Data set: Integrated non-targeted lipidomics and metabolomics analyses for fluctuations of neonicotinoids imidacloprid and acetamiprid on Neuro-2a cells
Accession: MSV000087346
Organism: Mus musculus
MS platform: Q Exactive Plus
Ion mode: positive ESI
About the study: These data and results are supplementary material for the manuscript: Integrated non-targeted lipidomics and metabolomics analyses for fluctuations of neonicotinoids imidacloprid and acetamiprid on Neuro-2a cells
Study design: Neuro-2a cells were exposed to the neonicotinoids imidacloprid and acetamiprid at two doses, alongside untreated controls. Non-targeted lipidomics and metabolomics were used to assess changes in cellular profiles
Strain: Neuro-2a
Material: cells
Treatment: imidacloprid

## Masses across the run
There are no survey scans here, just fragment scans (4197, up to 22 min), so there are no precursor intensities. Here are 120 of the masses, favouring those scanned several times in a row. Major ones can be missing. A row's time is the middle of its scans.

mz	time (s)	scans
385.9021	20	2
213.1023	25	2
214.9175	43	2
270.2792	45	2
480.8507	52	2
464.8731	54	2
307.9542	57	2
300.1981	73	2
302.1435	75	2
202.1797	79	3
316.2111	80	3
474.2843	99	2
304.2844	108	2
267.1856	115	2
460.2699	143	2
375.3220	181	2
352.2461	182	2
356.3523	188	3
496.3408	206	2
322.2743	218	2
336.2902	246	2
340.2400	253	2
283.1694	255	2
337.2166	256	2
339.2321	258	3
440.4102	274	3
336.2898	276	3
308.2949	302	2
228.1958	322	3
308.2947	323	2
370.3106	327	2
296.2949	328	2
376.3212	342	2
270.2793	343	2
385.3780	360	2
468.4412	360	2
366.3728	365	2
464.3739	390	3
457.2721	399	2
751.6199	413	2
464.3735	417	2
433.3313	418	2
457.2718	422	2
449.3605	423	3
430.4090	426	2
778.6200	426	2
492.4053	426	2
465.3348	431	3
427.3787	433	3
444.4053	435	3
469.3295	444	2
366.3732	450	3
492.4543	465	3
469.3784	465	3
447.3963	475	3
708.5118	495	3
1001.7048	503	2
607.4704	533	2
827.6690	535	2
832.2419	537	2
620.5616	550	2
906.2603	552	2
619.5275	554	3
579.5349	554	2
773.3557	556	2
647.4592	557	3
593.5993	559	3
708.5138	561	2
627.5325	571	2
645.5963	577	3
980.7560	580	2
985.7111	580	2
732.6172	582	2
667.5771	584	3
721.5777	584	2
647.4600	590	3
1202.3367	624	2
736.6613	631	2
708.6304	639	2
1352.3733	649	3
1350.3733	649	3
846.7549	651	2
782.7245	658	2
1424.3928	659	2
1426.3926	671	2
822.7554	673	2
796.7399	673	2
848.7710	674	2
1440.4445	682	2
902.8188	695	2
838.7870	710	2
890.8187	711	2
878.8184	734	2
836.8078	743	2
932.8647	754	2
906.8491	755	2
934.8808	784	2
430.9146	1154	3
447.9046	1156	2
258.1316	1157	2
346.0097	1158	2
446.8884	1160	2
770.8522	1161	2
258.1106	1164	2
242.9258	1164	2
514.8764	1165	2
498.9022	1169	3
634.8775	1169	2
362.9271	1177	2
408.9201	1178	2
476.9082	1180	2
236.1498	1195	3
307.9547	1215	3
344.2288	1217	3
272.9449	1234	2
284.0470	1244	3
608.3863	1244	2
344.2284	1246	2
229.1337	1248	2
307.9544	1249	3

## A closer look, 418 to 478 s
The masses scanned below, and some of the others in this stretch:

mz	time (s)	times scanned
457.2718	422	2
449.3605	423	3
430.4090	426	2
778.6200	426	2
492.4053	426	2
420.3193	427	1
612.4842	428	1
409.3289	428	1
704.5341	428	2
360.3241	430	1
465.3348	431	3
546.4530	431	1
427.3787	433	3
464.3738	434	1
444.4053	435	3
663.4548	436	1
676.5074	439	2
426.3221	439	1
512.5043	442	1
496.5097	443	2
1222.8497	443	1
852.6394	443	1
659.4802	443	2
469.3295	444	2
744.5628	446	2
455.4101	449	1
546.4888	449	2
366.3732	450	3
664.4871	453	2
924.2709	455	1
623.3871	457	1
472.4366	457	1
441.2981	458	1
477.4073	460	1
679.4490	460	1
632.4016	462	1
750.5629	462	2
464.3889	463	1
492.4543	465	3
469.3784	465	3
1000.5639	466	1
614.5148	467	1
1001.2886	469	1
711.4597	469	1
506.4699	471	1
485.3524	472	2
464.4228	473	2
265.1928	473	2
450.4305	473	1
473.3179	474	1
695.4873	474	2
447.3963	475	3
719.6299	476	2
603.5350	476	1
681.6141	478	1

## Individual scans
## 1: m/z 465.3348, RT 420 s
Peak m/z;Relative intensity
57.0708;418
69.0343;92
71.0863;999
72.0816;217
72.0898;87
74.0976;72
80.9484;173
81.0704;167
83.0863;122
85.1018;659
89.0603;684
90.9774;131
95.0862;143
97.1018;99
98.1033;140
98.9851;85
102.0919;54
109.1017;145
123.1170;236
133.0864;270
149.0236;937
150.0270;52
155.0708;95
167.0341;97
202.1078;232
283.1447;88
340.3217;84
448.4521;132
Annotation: Low-mass fragments fit 155.0708 C8H11O3+, 133.0864 C6H13O3+, 109.1017 C8H13+, 102.0919 C5H12NO+, 97.1018 C7H13+, 95.0862 C7H11+, 89.0603 C4H9O2+, 85.1018 C6H13+, 83.0863 C6H11+, 81.0704 C6H9+, 72.0816 C4H10N+, 71.0863 C5H11+, 69.0343 C4H5O+, 57.0708 C4H9+. Formula: undetermined. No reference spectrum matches.

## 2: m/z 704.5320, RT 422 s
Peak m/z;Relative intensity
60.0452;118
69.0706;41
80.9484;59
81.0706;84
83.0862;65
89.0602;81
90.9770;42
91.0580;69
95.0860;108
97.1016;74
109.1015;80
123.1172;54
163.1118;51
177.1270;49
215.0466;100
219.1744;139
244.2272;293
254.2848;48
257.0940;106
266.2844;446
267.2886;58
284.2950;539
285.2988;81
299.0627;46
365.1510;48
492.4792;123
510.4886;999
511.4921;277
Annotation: Low-mass fragments fit 109.1015 C8H13+, 97.1016 C7H13+, 95.0860 C7H11+, 89.0602 C4H9O2+, 83.0862 C6H11+, 81.0706 C6H9+, 60.0452 C2H6NO+. Formula: undetermined. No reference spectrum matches.

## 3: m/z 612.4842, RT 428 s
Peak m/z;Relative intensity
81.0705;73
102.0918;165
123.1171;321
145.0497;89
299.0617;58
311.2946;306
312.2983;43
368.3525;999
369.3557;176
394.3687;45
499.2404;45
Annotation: Best ion formula, uncertain: C35H66NO7+.
Annotated peaks:
- 81.0705 C6H9+
- 102.0918 C5H12NO+
- 145.0497 C6H9O4+
- 311.2946 C20H39O2+
- 368.3525 C23H46NO2+
- 394.3687 C25H48NO2+
Possible structures for C35H65NO7 [M+H]+ (probability):
- CCCCCCCCCCCCCCCCCC(=O)OCCN1C(C)(C)CC(OC(=O)CCC(=O)OCCO)CC1(C)C (in silico) (20%)
- something else (80%)

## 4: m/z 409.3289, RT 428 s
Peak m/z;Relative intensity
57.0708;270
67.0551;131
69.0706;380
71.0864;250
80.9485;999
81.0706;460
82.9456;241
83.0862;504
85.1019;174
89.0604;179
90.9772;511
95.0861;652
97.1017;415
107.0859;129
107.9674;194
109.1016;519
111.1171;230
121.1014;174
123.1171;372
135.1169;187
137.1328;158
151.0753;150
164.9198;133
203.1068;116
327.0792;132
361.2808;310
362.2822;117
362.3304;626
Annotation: Low-mass fragments fit 137.1328 C10H17+, 135.1169 C10H15+, 121.1014 C9H13+, 111.1171 C8H15+, 109.1016 C8H13+, 107.0859 C8H11+, 97.1017 C7H13+, 95.0861 C7H11+, 89.0604 C4H9O2+, 85.1019 C6H13+, 83.0862 C6H11+, 81.0706 C6H9+, 71.0864 C5H11+, 69.0706 C5H9+, 67.0551 C5H7+. Formula: undetermined. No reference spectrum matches.

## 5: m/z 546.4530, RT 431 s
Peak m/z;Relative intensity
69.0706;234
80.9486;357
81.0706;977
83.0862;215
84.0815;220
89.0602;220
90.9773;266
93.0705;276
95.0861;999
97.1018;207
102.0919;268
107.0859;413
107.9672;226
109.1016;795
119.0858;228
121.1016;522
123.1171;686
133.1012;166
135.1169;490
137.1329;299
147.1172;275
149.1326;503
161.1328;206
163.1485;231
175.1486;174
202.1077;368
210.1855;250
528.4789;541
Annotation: Low-mass fragments fit 163.1485 C12H19+, 161.1328 C12H17+, 149.1326 C11H17+, 147.1172 C11H15+, 137.1329 C10H17+, 135.1169 C10H15+, 133.1012 C10H13+, 121.1016 C9H13+, 119.0858 C9H11+, 109.1016 C8H13+, 107.0859 C8H11+, 102.0919 C5H12NO+, 97.1018 C7H13+, 95.0861 C7H11+, 93.0705 C7H9+, 89.0602 C4H9O2+, 84.0815 C5H10N+, 83.0862 C6H11+, 81.0706 C6H9+, 69.0706 C5H9+. Formula: undetermined. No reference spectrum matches.

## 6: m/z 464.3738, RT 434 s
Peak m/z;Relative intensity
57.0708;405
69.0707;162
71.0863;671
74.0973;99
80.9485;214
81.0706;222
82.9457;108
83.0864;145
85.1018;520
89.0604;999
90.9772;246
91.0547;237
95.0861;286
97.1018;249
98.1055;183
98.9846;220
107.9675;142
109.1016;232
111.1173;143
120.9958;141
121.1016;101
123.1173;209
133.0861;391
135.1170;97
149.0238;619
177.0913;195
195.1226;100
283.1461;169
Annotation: Best ion formula, uncertain: C28H50NO4+.
Annotated peaks:
- 57.0708 C4H9+
- 69.0707 C5H9+
- 71.0863 C5H11+
- 74.0973 C4H12N+
- 81.0706 C6H9+
- 83.0864 C6H11+
- 85.1018 C6H13+
- 91.0547 C7H7+
- 95.0861 C7H11+
- 97.1018 C7H13+
- 109.1016 C8H13+
- 111.1173 C8H15+
- 121.1016 C9H13+
- 135.1170 C10H15+
- 149.0238 C8H5O3+
- 177.0913 C11H13O2+

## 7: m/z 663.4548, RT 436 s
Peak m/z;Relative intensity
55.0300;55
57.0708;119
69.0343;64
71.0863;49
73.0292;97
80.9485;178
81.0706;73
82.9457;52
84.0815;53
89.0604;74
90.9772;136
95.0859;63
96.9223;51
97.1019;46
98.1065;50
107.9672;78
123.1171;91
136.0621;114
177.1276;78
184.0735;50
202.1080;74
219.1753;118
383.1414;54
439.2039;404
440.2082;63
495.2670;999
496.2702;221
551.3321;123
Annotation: Ion C42H64O4P+, likely [M+H]+ of C42H63O4P; structure open.
Annotated peaks:
- 57.0708 C4H9+
- 69.0343 C4H5O+
- 71.0863 C5H11+
- 81.0706 C6H9+
- 95.0859 C7H11+
- 97.1019 C7H13+
- 177.1276 C12H17O+
- 219.1753 C15H23O+
- 383.1414 C22H24O4P+
- 439.2039 C26H32O4P+
- 495.2670 C30H40O4P+
- 551.3321 C34H48O4P+
Possible structures for C42H63O4P [M+H]+ (probability):
- Tris(2,4-di-tert-butylphenyl)phosphate, CC(C)(C)c1ccc(OP(=O)(Oc2ccc(C(C)(C)C)cc2C(C)(C)C)Oc2ccc(C(C)(C)C)cc2C(C)(C)C)c(C(C)(C)C)c1 (14%)
- tris(2,3-ditert-butylphenyl) phosphate, CC(C)(C)c1cccc(OP(=O)(Oc2cccc(C(C)(C)C)c2C(C)(C)C)Oc2cccc(C(C)(C)C)c2C(C)(C)C)c1C(C)(C)C (7%)
- tris(2,6-ditert-butylphenyl) phosphate, CC(C)(C)c1cccc(C(C)(C)C)c1OP(=O)(Oc1c(C(C)(C)C)cccc1C(C)(C)C)Oc1c(C(C)(C)C)cccc1C(C)(C)C (4%)
- something else (75%)

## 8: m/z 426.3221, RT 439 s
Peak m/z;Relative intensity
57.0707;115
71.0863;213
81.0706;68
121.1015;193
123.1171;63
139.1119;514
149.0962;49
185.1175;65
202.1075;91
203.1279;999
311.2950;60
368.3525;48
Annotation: Precursor ion composition C24H44NO5+; no structure assigned.
Annotated peaks:
- 57.0707 C4H9+
- 71.0863 C5H11+
- 81.0706 C6H9+
- 121.1015 C9H13+
- 139.1119 C9H15O+
- 149.0962 C10H13O+
- 185.1175 C10H17O3+
- 202.1075 C9H16NO4+
- 203.1279 C10H19O4+
- 311.2950 C20H39O2+

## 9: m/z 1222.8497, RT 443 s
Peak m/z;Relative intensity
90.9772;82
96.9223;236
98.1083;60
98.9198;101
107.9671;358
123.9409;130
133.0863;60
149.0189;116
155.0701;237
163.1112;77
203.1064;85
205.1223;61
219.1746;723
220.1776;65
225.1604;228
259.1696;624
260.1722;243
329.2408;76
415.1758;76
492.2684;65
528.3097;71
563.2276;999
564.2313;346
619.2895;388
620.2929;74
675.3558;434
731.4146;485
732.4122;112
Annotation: Low-mass fragments fit 133.0863 C6H13O3+. Formula: undetermined. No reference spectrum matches.

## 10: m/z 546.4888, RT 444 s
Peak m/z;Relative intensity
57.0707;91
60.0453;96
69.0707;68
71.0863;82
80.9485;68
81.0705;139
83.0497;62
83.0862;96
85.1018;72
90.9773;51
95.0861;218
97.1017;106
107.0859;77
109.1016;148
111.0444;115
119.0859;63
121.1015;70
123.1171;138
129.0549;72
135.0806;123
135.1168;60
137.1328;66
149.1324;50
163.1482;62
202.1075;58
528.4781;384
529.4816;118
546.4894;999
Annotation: Best ion formula, uncertain: C35H64NO3+.
Annotated peaks:
- 57.0707 C4H9+
- 60.0453 C2H6NO+
- 69.0707 C5H9+
- 71.0863 C5H11+
- 81.0705 C6H9+
- 83.0497 C5H7O+
- 83.0862 C6H11+
- 85.1018 C6H13+
- 95.0861 C7H11+
- 97.1017 C7H13+
- 107.0859 C8H11+
- 109.1016 C8H13+
- 111.0444 C6H7O2+
- 119.0859 C9H11+
- 121.1015 C9H13+
- 129.0549 C6H9O3+
- 135.0806 C9H11O+
- 135.1168 C10H15+
- 137.1328 C10H17+
- 149.1324 C11H17+
- 163.1482 C12H19+
- 528.4781 C35H62NO2+
- 546.4894 C35H64NO3+ (precursor)

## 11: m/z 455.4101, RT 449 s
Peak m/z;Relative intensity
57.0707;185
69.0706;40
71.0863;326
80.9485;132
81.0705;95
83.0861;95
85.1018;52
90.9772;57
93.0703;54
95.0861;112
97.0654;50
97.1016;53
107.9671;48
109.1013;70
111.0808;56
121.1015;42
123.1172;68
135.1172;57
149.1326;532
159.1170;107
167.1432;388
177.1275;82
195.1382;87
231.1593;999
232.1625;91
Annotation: Ion formula C28H55O4+; adduct and structure open. Likely class: Fatty Acyls.
Annotated peaks:
- 57.0707 C4H9+
- 69.0706 C5H9+
- 71.0863 C5H11+
- 81.0705 C6H9+
- 83.0861 C6H11+
- 85.1018 C6H13+
- 93.0703 C7H9+
- 95.0861 C7H11+
- 97.0654 C6H9O+
- 97.1016 C7H13+
- 109.1013 C8H13+
- 111.0808 C7H11O+
- 121.1015 C9H13+
- 135.1172 C10H15+
- 149.1326 C11H17+
- 159.1170 C12H15+
- 167.1432 C11H19O+
- 177.1275 C12H17O+
- 195.1382 C12H19O2+
- 231.1593 C12H23O4+

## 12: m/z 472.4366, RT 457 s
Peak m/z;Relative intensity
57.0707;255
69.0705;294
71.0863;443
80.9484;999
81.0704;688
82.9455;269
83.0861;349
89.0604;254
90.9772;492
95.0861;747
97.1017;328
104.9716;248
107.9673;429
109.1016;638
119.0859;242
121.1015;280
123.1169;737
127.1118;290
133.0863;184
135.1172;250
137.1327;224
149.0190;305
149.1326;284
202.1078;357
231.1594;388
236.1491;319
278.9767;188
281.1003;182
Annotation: Best ion formula, uncertain: C28H58NO4+. Another ion of the same compound would help confirm this.
Annotated peaks:
- 57.0707 C4H9+
- 69.0705 C5H9+
- 71.0863 C5H11+
- 81.0704 C6H9+
- 83.0861 C6H11+
- 95.0861 C7H11+
- 97.1017 C7H13+
- 109.1016 C8H13+
- 119.0859 C9H11+
- 121.1015 C9H13+
- 127.1118 C8H15O+
- 135.1172 C10H15+
- 137.1327 C10H17+
- 149.1326 C11H17+
- 231.1594 C12H23O4+

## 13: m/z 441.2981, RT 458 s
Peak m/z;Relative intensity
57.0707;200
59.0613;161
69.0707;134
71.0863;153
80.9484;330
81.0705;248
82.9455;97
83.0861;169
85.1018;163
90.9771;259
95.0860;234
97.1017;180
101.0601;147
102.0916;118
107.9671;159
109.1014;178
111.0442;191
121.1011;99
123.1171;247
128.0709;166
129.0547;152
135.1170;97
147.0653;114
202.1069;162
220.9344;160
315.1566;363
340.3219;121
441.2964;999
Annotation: Low-mass fragments fit 135.1170 C10H15+, 128.0709 C6H10NO2+, 121.1011 C9H13+, 111.0442 C6H7O2+, 109.1014 C8H13+, 102.0916 C5H12NO+, 101.0601 C5H9O2+, 97.1017 C7H13+, 95.0860 C7H11+, 85.1018 C6H13+, 83.0861 C6H11+, 81.0705 C6H9+, 71.0863 C5H11+, 69.0707 C5H9+, 59.0613 C2H7N2+, 57.0707 C4H9+. Formula: undetermined. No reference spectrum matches.

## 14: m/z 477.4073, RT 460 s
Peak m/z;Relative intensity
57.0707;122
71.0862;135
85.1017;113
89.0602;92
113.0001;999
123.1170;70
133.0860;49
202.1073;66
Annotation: Ranked ion formulas (unconfirmed): C27H58O4P+, score 0.80. Top candidate: [M+H]+ of C27H57O4P. If C27H58O4P+: fragments: 113.0001 CH6O4P+, 85.1017 C6H13+, 71.0862 C5H11+, 57.0707 C4H9+. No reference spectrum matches.

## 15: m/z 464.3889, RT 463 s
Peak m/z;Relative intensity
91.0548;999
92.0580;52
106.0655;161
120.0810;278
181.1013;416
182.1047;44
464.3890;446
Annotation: Ion formula C32H50NO+; adduct and structure open.
Annotated peaks:
- 91.0548 C7H7+
- 106.0655 C7H8N+
- 120.0810 C8H10N+
- 181.1013 C14H13+
- 464.3890 C32H50NO+ (precursor)

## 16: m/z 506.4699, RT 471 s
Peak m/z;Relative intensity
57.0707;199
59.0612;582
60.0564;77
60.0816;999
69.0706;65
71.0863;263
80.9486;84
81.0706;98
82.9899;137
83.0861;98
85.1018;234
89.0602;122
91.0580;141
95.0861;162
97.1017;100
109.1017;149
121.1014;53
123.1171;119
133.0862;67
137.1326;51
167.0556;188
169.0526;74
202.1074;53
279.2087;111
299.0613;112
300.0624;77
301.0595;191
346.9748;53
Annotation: Low-mass fragments fit 137.1326 C10H17+, 133.0862 C6H13O3+, 121.1014 C9H13+, 109.1017 C8H13+, 97.1017 C7H13+, 95.0861 C7H11+, 89.0602 C4H9O2+, 85.1018 C6H13+, 83.0861 C6H11+, 81.0706 C6H9+, 71.0863 C5H11+, 69.0706 C5H9+, 60.0816 C3H10N+, 59.0612 C2H7N2+, 57.0707 C4H9+. Formula: undetermined. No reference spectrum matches.

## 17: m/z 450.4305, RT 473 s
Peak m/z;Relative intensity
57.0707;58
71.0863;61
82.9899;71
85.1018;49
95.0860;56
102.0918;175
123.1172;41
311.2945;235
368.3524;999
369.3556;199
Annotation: Ion formula C29H56NO2+; adduct and structure open.
Annotated peaks:
- 57.0707 C4H9+
- 71.0863 C5H11+
- 85.1018 C6H13+
- 95.0860 C7H11+
- 102.0918 C5H12NO+
- 311.2945 C20H39O2+
- 368.3524 C23H46NO2+

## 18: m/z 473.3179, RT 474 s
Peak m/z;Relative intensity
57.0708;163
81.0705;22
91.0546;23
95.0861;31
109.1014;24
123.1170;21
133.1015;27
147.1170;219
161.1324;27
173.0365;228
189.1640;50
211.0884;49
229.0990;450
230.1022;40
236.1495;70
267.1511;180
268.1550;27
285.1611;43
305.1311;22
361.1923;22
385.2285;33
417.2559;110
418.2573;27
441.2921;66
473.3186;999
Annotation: Ion C29H46O3P+, likely [M+H]+ of C29H45O3P; structure open. Likely class: Benzene and substituted derivatives.
Annotated peaks:
- 57.0708 C4H9+
- 81.0705 C6H9+
- 91.0546 C7H7+
- 95.0861 C7H11+
- 109.1014 C8H13+
- 133.1015 C10H13+
- 147.1170 C11H15+
- 161.1324 C12H17+
- 173.0365 C7H10O3P+
- 189.1640 C14H21+
- 229.0990 C11H18O3P+
- 305.1311 C17H22O3P+
- 417.2559 C25H38O3P+
- 473.3186 C29H46O3P+ (precursor)

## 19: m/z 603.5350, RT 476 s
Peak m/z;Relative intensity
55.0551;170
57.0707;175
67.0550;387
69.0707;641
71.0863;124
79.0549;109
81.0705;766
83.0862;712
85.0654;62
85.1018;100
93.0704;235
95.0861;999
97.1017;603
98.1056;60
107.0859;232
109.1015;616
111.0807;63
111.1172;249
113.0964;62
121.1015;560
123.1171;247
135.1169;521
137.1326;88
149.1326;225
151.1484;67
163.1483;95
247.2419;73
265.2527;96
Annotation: Ion C39H71O4+, likely [M+H-H2O]+ of C39H72O5; structure open.
Annotated peaks:
- 55.0551 C4H7+
- 57.0707 C4H9+
- 67.0550 C5H7+
- 69.0707 C5H9+
- 71.0863 C5H11+
- 79.0549 C6H7+
- 81.0705 C6H9+
- 83.0862 C6H11+
- 85.0654 C5H9O+
- 85.1018 C6H13+
- 93.0704 C7H9+
- 95.0861 C7H11+
- 97.1017 C7H13+
- 107.0859 C8H11+
- 109.1015 C8H13+
- 111.0807 C7H11O+
- 111.1172 C8H15+
- 113.0964 C7H13O+
- 121.1015 C9H13+
- 135.1169 C10H15+
- 137.1326 C10H17+
- 149.1326 C11H17+
- 151.1484 C11H19+
- 163.1483 C12H19+
- 265.2527 C18H33O+

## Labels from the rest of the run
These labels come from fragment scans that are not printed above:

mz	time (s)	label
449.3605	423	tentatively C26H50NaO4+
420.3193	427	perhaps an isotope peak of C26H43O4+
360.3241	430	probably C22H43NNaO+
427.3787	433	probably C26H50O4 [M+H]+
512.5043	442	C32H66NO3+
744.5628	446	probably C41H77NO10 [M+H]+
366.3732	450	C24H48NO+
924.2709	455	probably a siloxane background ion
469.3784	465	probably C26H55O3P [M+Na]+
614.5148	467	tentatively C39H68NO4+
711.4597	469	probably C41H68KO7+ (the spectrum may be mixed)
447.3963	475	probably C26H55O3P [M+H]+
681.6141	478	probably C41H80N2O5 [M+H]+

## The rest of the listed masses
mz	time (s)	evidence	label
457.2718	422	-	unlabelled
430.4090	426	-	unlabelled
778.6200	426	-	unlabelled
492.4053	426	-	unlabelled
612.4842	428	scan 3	tentatively C35H66NO7+
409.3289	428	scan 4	unlabelled
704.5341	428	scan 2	unlabelled
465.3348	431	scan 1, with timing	probably [M+K]+ of the molecule that gives 427.3787 (C26H50O4)
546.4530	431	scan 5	unlabelled
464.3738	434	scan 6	tentatively C28H50NO4+
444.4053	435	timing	probably [M+NH4]+ of the molecule that gives 427.3787 (C26H50O4)
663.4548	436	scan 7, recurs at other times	probably C42H63O4P [M+H]+ (perhaps background, or a peak's tail)
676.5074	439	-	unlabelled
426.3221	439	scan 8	C24H44NO5+
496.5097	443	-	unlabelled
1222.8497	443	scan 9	unlabelled
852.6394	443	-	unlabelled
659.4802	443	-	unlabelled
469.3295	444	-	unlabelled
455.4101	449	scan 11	C28H55O4+
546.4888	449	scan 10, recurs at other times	tentatively C35H64NO3+ (perhaps background, or a peak's tail)
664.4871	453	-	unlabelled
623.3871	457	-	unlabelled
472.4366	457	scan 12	tentatively C28H58NO4+
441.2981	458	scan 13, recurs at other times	unlabelled (perhaps background, or a peak's tail)
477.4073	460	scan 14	unlabelled
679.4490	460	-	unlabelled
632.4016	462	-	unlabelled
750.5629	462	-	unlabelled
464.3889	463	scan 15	C32H50NO+
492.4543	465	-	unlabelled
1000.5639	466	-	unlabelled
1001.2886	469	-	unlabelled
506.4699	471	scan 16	unlabelled
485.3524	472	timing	probably [M+K]+ of the molecule that gives 447.3963 (C26H55O3P)
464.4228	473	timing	probably [M+NH4]+ of the molecule that gives 447.3963 (C26H55O3P)
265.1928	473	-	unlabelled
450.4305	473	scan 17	C29H56NO2+
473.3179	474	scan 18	probably C29H45O3P [M+H]+
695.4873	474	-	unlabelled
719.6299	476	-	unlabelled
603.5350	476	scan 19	probably C39H72O5 [M+H-H2O]+

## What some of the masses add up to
- At 433 s, 3 masses probably come from one molecule, C26H50O4: 427.3787 [M+H]+, 444.4053 [M+NH4]+ and 465.3348 [M+K]+.
- At 475 s, 3 masses probably come from one molecule, C26H55O3P: 447.3963 [M+H]+, 464.4228 [M+NH4]+ and 485.3524 [M+K]+.